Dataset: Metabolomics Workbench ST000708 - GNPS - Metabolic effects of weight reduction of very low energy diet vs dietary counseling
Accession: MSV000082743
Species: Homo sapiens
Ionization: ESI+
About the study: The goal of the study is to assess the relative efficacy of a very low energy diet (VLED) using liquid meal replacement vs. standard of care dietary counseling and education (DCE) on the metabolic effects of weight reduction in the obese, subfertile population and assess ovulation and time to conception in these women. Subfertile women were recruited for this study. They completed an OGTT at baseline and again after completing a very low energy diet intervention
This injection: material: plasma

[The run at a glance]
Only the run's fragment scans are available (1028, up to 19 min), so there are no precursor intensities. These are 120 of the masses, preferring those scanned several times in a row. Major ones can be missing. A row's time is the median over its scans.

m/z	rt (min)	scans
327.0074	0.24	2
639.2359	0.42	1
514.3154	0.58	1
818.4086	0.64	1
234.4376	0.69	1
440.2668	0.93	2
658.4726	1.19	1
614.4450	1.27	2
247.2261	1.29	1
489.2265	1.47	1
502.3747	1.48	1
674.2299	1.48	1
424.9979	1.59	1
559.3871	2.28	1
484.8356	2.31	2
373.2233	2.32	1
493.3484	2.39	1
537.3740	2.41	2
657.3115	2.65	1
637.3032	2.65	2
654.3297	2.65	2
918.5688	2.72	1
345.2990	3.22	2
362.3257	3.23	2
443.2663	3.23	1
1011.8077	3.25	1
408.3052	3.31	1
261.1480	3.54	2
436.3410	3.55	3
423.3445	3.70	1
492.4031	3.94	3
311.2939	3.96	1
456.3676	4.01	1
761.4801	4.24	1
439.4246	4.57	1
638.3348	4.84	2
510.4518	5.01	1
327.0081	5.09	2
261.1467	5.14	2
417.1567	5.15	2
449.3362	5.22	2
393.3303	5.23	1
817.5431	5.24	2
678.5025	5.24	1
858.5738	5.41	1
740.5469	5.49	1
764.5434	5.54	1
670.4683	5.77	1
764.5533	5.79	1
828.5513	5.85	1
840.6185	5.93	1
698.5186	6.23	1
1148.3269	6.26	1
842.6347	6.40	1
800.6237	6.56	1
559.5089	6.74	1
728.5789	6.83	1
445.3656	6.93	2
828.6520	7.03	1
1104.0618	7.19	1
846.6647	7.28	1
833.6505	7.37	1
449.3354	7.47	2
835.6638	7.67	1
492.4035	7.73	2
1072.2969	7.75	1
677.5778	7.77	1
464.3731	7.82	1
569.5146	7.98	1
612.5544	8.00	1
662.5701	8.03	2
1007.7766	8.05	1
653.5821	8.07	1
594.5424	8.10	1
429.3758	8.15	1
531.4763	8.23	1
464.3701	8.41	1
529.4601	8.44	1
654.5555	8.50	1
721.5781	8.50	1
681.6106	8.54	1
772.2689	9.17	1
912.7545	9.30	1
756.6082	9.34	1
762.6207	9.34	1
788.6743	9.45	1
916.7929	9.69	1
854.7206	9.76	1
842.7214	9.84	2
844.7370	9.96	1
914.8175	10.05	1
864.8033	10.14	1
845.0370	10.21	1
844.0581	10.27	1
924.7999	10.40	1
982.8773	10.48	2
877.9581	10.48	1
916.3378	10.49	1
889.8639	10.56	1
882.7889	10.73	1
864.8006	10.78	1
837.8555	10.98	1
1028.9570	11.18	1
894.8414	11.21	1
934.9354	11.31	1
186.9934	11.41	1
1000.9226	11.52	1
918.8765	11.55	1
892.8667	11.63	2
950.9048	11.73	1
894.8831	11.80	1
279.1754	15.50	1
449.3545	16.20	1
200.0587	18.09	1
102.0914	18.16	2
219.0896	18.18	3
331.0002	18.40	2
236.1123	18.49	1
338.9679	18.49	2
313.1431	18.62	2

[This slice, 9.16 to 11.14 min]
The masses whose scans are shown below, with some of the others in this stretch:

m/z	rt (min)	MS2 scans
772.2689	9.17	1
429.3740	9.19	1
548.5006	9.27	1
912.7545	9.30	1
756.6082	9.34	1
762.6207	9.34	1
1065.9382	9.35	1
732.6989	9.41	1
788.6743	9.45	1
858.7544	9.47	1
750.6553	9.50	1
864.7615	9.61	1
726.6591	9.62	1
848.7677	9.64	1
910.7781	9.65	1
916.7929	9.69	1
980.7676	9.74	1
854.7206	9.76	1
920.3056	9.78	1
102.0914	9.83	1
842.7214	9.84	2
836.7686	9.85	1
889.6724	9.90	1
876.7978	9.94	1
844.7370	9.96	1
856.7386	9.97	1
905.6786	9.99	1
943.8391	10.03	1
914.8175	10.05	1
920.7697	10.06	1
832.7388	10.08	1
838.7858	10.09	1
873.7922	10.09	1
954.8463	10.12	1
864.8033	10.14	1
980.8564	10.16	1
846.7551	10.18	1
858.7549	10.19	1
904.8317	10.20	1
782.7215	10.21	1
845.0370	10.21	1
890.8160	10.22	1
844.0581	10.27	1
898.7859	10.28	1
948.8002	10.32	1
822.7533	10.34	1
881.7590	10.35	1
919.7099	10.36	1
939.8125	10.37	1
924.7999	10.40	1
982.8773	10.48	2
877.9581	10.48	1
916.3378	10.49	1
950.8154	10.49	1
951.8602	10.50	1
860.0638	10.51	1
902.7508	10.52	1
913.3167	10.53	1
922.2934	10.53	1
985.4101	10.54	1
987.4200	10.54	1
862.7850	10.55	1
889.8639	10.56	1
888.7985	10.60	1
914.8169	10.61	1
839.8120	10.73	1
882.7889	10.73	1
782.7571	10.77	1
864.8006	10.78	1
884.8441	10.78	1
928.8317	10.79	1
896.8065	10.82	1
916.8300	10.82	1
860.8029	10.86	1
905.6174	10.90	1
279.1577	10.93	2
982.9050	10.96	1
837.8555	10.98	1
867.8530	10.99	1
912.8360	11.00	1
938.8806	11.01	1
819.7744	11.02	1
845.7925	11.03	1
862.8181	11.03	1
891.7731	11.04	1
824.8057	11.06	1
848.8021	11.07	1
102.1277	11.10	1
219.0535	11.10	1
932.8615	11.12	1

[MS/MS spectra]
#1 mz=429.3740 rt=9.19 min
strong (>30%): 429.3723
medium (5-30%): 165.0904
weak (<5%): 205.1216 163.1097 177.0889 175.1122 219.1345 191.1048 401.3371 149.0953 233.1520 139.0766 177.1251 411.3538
Ion formula probably C29H49O2+. This scan alone may not settle the call. (p = 0.88).
Peaks: 429.3723 precursor | 233.1520 C15H21O2+ | 205.1216 C13H17O2+ | 175.1122 C12H15O+ | 165.0904 C10H13O2+ | 149.0953 C10H13O+

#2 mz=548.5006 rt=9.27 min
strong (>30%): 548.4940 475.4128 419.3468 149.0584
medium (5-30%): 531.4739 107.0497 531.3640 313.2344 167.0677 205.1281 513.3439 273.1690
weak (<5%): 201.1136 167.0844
Mass differences fit NH3 to 531.4739. By mass alone: 107.0497 C7H7O+. No formula scored well. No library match.

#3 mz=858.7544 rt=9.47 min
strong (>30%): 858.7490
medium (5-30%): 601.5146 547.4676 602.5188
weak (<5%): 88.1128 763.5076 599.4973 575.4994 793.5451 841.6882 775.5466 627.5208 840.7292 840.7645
Ion formula probably C54H100NO6+. (p = 0.84). Class: Glycerolipids. This scan alone may not settle the call.
Peaks: 858.7490 precursor | 627.5208 C40H69NO4+• | 601.5146 C39H69O4+ | 575.4994 C37H67O4+ | 547.4676 C35H63O4+

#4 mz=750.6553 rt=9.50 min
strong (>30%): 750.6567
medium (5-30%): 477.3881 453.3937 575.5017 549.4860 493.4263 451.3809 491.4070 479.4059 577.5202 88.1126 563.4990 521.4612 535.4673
The ion is C46H88NO6+. (p = 0.97).
Peaks: 750.6567 precursor | 577.5202 C37H69O4+ | 575.5017 C37H67O4+ | 563.4990 C36H67O4+ | 549.4860 C35H65O4+ | 535.4673 C34H63O4+ | 493.4263 C31H57O4+ | 491.4070 C31H55O4+ | 479.4059 C30H55O4+ | 453.3937 C28H53O4+

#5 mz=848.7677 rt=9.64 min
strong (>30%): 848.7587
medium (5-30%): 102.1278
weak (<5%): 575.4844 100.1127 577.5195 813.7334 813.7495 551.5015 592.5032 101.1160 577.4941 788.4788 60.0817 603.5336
Mass differences fit H2O + NH3 to 813.7334. By mass alone: 102.1278 C6H16N+, 100.1127 C6H14N+. No formula scored well. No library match.

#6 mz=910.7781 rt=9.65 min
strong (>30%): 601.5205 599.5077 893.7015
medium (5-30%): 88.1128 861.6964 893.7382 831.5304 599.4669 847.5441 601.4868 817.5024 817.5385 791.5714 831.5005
Ion formula probably C58H104NO6+. This scan alone may not settle the call. (p = 0.75).
Peaks: 601.5205 C39H69O4+ | 599.4669 C38H63O5+

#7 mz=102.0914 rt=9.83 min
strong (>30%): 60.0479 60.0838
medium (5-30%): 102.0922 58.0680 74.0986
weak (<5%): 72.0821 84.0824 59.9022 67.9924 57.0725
Ion formula probably C5H12NO+.

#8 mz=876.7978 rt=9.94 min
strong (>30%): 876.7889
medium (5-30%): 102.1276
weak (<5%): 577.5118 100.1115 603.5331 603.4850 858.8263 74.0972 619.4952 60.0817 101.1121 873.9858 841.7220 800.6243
By mass alone: 102.1276 C6H16N+, 100.1115 C6H14N+. No formula scored well. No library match.

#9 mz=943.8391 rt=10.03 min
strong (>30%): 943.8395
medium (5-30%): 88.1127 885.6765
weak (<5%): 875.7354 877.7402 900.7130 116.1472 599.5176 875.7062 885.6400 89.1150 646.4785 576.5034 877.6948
Ion formula probably C59H111N2O6+. This ion alone may not settle the call.

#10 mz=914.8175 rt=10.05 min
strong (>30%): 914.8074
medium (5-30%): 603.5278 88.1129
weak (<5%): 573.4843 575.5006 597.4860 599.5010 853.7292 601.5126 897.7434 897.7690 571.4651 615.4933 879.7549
The ion is C58H108NO6+. This scan alone may not settle the call.

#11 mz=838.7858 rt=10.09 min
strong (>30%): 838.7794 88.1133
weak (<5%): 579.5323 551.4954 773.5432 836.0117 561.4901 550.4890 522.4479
The ion is C52H104NO6+. This scan alone may not settle the call.

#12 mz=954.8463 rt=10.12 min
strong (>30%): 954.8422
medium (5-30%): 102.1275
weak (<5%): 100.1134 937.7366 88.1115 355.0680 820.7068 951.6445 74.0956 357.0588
Ion formula probably C61H112NO6+. (p = 0.55)

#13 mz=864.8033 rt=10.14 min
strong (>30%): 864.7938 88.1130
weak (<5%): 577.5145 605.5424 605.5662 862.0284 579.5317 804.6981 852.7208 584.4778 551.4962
Ion formula probably C54H106NO6+. This scan alone may not settle the call.

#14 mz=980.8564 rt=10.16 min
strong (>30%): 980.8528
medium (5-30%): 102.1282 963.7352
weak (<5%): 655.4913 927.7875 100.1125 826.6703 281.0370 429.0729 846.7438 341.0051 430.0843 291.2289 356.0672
Ion formula probably C63H112NO6+. What was isolated is the M+2 isotope of that ion. (p = 0.60)

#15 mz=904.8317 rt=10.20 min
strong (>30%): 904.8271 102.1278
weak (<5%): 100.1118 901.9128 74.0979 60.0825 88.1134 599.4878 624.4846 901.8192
Ion formula probably C57H110NO6+. (p = 0.72)

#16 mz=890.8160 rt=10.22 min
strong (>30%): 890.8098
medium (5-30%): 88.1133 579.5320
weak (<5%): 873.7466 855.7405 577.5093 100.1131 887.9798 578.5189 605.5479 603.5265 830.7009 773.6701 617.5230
The ion is C56H108NO6+. This scan alone may not settle the call.

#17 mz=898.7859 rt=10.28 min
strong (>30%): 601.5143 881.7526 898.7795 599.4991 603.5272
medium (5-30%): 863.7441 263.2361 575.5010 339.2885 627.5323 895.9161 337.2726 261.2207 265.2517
Level 3: TG 54:5 | C57H100O6 | [M+NH4]+. Sum composition; the individual chains are not resolved.
Peaks: 898.7795 precursor | 881.7526 C57H101O6+ loss of NH3 | 863.7441 C57H99O5+ loss of H2O + NH3 | 627.5323 C41H71O4+ | 601.5143 C39H69O4+ | 599.4991 C39H67O4+ | 575.5010 C37H67O4+ | 339.2885 C21H39O3+ | 337.2726 C21H37O3+ | 265.2517 C18H33O+ | 263.2361 C18H31O+ | 261.2207 C18H29O+

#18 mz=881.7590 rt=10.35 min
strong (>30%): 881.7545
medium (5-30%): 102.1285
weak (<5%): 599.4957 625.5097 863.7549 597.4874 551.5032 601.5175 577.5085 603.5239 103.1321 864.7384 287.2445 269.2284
Comes out with scan 17, and together they fit one molecule, C57H100O6, as [M+NH4]+ there and [M+H]+ here. That would make the ion C57H101O6+.

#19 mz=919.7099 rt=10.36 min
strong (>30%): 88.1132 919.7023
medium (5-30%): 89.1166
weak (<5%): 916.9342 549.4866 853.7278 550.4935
Elutes with scan 17, and together they fit one molecule, C57H100O6, as [M+NH4]+ there and [M+K]+ here. That would make the ion C57H100KO6+.

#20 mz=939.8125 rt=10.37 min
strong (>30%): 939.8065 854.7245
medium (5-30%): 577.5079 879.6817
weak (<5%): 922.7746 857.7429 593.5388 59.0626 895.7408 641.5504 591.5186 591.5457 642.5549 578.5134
Ion formula probably C59H107N2O6+. This ion alone may not settle the call. (p = 0.78).
Peaks: 939.8065 precursor | 857.7429 C57H97N2O3+ | 854.7245 C54H96NO6+ loss of C5H11N | 641.5504 C42H73O4+ | 593.5388 C40H69N2O+ | 577.5079 C39H65N2O+

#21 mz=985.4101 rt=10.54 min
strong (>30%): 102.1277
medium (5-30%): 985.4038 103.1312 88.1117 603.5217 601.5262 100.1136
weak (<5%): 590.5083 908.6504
By mass alone: 102.1277 C6H16N+, 88.1117 C5H14N+. No formula scored well. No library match.

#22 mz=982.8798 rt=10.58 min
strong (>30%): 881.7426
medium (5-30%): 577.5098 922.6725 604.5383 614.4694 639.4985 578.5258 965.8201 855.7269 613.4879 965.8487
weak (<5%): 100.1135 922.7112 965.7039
Ion formula probably C63H116NO6+.

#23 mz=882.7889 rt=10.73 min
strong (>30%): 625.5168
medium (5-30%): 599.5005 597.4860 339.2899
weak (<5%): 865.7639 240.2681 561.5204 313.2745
Ion C57H104NO5+, likely [M+NH4]+ of C57H100O5; structure open. (p = 0.89). Class: Glycerolipids.
Peaks: 625.5168 C41H69O4+ | 599.5005 C39H67O4+ | 597.4860 C39H65O4+ | 339.2899 C21H39O3+

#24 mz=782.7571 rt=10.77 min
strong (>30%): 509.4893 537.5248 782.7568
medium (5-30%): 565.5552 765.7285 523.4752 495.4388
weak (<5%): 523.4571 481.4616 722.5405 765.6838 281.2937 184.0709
Ion C49H100NO5+, likely [M+NH4]+ of C49H96O5; structure open. (p = 0.98). Class: Glycerolipids.
Peaks: 782.7568 precursor | 765.7285 C49H97O5+ loss of NH3 | 565.5552 C37H73O3+ | 537.5248 C35H69O3+ | 509.4893 C33H65O3+

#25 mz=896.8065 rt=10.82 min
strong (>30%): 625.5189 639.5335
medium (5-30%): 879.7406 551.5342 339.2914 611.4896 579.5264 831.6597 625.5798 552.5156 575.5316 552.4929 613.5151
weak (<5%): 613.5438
Ion formula probably C58H106NO5+.
Peaks: 639.5335 C42H71O4+ | 625.5189 C41H69O4+ | 613.5151 C40H69O4+ | 611.4896 C39H65NO4+• | 552.5156 C38H66NO+ | 339.2914 C24H37N+•

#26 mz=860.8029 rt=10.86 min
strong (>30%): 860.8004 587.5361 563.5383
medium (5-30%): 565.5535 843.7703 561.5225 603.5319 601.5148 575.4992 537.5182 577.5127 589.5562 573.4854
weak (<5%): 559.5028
The ion is C55H106NO5+. (p = 0.99). Class: Glycerolipids.
Peaks: 860.8004 precursor | 603.5319 C39H71O4+ | 589.5562 C39H73O3+ | 587.5361 C39H71O3+ | 575.4992 C37H67O4+ | 565.5535 C37H73O3+ | 563.5383 C37H71O3+ | 561.5225 C37H69O3+

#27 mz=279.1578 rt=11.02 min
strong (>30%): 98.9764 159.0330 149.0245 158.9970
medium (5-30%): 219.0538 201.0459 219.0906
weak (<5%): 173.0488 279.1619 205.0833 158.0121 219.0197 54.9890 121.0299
Reads as calcium adduct ion (CaC10H27N2O4+). (p = 0.73)

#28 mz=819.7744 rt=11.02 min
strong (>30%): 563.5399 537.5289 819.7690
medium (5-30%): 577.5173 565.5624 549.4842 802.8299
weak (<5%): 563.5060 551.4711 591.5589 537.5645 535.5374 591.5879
Ion formula probably C53H103O5+. This ion alone may not settle the call. (p = 0.73).
Peaks: 819.7690 precursor | 577.5173 C37H69O4+ | 563.5399 C37H71O3+ | 549.4842 C35H65O4+

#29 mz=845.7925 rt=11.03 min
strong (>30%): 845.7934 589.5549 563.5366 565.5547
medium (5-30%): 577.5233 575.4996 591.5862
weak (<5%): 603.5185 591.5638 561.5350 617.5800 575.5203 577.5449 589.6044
Ion formula probably C55H105O5+.
Peaks: 845.7934 precursor | 589.5549 C39H73O3+ | 575.4996 C37H67O4+ | 565.5547 C37H73O3+ | 563.5366 C37H71O3+

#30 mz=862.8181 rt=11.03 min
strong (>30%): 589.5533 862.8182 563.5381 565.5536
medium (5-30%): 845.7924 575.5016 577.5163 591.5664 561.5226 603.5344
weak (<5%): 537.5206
[M+NH4]+ of TG O-52:2, C55H104O5; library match, given at the level the spectrum supports.
Peaks: 862.8182 precursor | 591.5664 C39H75O3+ | 589.5533 C39H73O3+ | 577.5163 C37H69O4+ | 565.5536 C37H73O3+ | 563.5381 C37H71O3+ | 561.5226 C37H69O3+

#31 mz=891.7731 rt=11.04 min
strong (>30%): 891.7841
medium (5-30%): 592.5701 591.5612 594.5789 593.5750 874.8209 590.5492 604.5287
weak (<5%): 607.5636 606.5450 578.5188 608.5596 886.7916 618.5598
Ion formula probably C57H104NaO5+. This ion alone may not settle the call.

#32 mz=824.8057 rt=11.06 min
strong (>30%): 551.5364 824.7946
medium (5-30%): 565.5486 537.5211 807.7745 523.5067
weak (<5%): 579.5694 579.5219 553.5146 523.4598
Ion formula probably C52H106NO5+.
Peaks: 824.7946 precursor | 807.7745 C52H103O5+ loss of NH3 | 579.5694 C38H75O3+ | 551.5364 C36H71O3+ | 537.5211 C35H69O3+ | 523.5067 C34H67O3+

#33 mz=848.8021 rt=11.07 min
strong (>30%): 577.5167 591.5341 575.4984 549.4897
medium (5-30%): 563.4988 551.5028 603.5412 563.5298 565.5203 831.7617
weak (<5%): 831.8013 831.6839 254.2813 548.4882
Ion C54H106NO5+, likely [M+NH4]+ of C54H102O5; structure open. (p = 0.72).
Peaks: 591.5341 C38H71O4+ | 577.5167 C37H69O4+ | 565.5203 C36H69O4+ | 563.4988 C36H67O4+ | 551.5028 C35H67O4+ | 549.4897 C35H65O4+

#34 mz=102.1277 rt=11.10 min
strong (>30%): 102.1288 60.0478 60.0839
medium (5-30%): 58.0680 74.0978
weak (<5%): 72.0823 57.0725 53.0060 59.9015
Ion formula probably C6H16N+.

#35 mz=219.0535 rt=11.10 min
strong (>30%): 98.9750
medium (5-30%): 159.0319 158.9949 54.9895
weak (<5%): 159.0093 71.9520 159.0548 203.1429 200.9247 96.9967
Reads as metal adduct ion. (p = 0.60)

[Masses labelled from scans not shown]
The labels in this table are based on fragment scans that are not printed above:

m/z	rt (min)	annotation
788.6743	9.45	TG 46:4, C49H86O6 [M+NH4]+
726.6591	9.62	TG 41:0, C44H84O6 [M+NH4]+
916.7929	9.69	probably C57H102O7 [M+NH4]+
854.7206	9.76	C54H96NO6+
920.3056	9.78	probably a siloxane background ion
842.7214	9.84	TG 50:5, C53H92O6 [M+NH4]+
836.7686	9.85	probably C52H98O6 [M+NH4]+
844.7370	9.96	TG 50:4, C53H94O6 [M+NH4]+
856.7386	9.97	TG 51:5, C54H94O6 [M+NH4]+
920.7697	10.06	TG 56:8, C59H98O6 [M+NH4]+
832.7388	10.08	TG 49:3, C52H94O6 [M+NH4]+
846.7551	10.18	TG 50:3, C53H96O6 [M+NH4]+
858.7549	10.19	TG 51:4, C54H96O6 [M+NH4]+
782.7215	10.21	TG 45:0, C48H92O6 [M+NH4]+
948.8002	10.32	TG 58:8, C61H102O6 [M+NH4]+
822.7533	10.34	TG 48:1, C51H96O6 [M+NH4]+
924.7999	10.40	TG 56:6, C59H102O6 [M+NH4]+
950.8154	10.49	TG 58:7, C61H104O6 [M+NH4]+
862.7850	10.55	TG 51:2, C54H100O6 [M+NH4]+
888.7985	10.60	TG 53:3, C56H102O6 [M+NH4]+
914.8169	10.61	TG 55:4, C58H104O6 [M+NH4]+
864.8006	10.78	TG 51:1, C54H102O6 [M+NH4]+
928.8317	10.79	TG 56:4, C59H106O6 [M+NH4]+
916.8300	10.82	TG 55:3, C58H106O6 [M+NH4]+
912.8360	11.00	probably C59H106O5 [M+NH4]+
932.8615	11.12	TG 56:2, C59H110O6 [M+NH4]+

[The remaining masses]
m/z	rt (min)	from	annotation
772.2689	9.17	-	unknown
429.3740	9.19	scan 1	tentatively C29H49O2+
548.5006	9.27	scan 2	unknown
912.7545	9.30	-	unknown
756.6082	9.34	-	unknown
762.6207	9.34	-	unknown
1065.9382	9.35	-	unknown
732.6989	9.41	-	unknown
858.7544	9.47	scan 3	tentatively C54H100NO6+
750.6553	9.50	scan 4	C46H88NO6+
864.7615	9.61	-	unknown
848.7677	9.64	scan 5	unknown
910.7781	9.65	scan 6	tentatively C58H104NO6+
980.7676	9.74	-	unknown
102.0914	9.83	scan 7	tentatively C5H12NO+
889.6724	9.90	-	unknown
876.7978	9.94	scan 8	unknown
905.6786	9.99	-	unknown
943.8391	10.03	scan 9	tentatively C59H111N2O6+
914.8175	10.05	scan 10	probably C58H108NO6+
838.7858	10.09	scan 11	probably C52H104NO6+
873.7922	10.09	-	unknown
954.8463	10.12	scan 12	tentatively C61H112NO6+
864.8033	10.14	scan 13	tentatively C54H106NO6+
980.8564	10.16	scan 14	perhaps an isotope peak of C63H112NO6+
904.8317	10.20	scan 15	tentatively C57H110NO6+
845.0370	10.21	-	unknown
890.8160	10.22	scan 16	probably C56H108NO6+
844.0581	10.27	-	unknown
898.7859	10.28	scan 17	TG 54:5, C57H100O6 [M+NH4]+
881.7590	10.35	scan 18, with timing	probably [M+H]+ of the molecule that gives 898.7859 (TG 54:5)
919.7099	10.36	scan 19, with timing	probably [M+K]+ of the molecule that gives 898.7859 (TG 54:5)
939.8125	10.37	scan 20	tentatively C59H107N2O6+
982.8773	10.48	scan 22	tentatively C63H116NO6+
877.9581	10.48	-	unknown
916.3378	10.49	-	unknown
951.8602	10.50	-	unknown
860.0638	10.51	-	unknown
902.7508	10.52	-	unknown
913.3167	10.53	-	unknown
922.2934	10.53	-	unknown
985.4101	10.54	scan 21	unknown
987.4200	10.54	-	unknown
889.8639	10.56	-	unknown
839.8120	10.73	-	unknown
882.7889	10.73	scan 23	probably C57H100O5 [M+NH4]+
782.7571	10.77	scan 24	probably C49H96O5 [M+NH4]+
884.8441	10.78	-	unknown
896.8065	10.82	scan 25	tentatively C58H106NO5+
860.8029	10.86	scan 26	C55H106NO5+
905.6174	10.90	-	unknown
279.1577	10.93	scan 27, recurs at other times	probably a calcium adduct ion (perhaps background, or a peak's tail)
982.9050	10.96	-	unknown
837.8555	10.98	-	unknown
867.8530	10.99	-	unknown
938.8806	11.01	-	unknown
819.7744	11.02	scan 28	tentatively C53H103O5+
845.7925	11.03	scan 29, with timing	probably [M+H]+ of the molecule that gives 862.8181 (putatively TG O-52:2)
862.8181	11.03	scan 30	putatively TG O-52:2, C55H104O5 [M+NH4]+
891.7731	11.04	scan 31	tentatively C57H104NaO5+
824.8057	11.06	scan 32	tentatively C52H106NO5+
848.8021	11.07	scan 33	probably C54H102O5 [M+NH4]+
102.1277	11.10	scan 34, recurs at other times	tentatively C6H16N+ (perhaps background, or a peak's tail)
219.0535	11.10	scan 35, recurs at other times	probably a metal adduct ion (perhaps background, or a peak's tail)

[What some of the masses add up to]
- At 10.28 min, 3 masses probably come from one molecule, TG 54:5 (C57H100O6): 898.7859 [M+NH4]+, 881.7590 [M+H]+ and 919.7099 [M+K]+.
- At 11.03 min, 2 masses probably come from one molecule, putatively TG O-52:2 (C55H104O5): 862.8181 [M+NH4]+ and 845.7925 [M+H]+.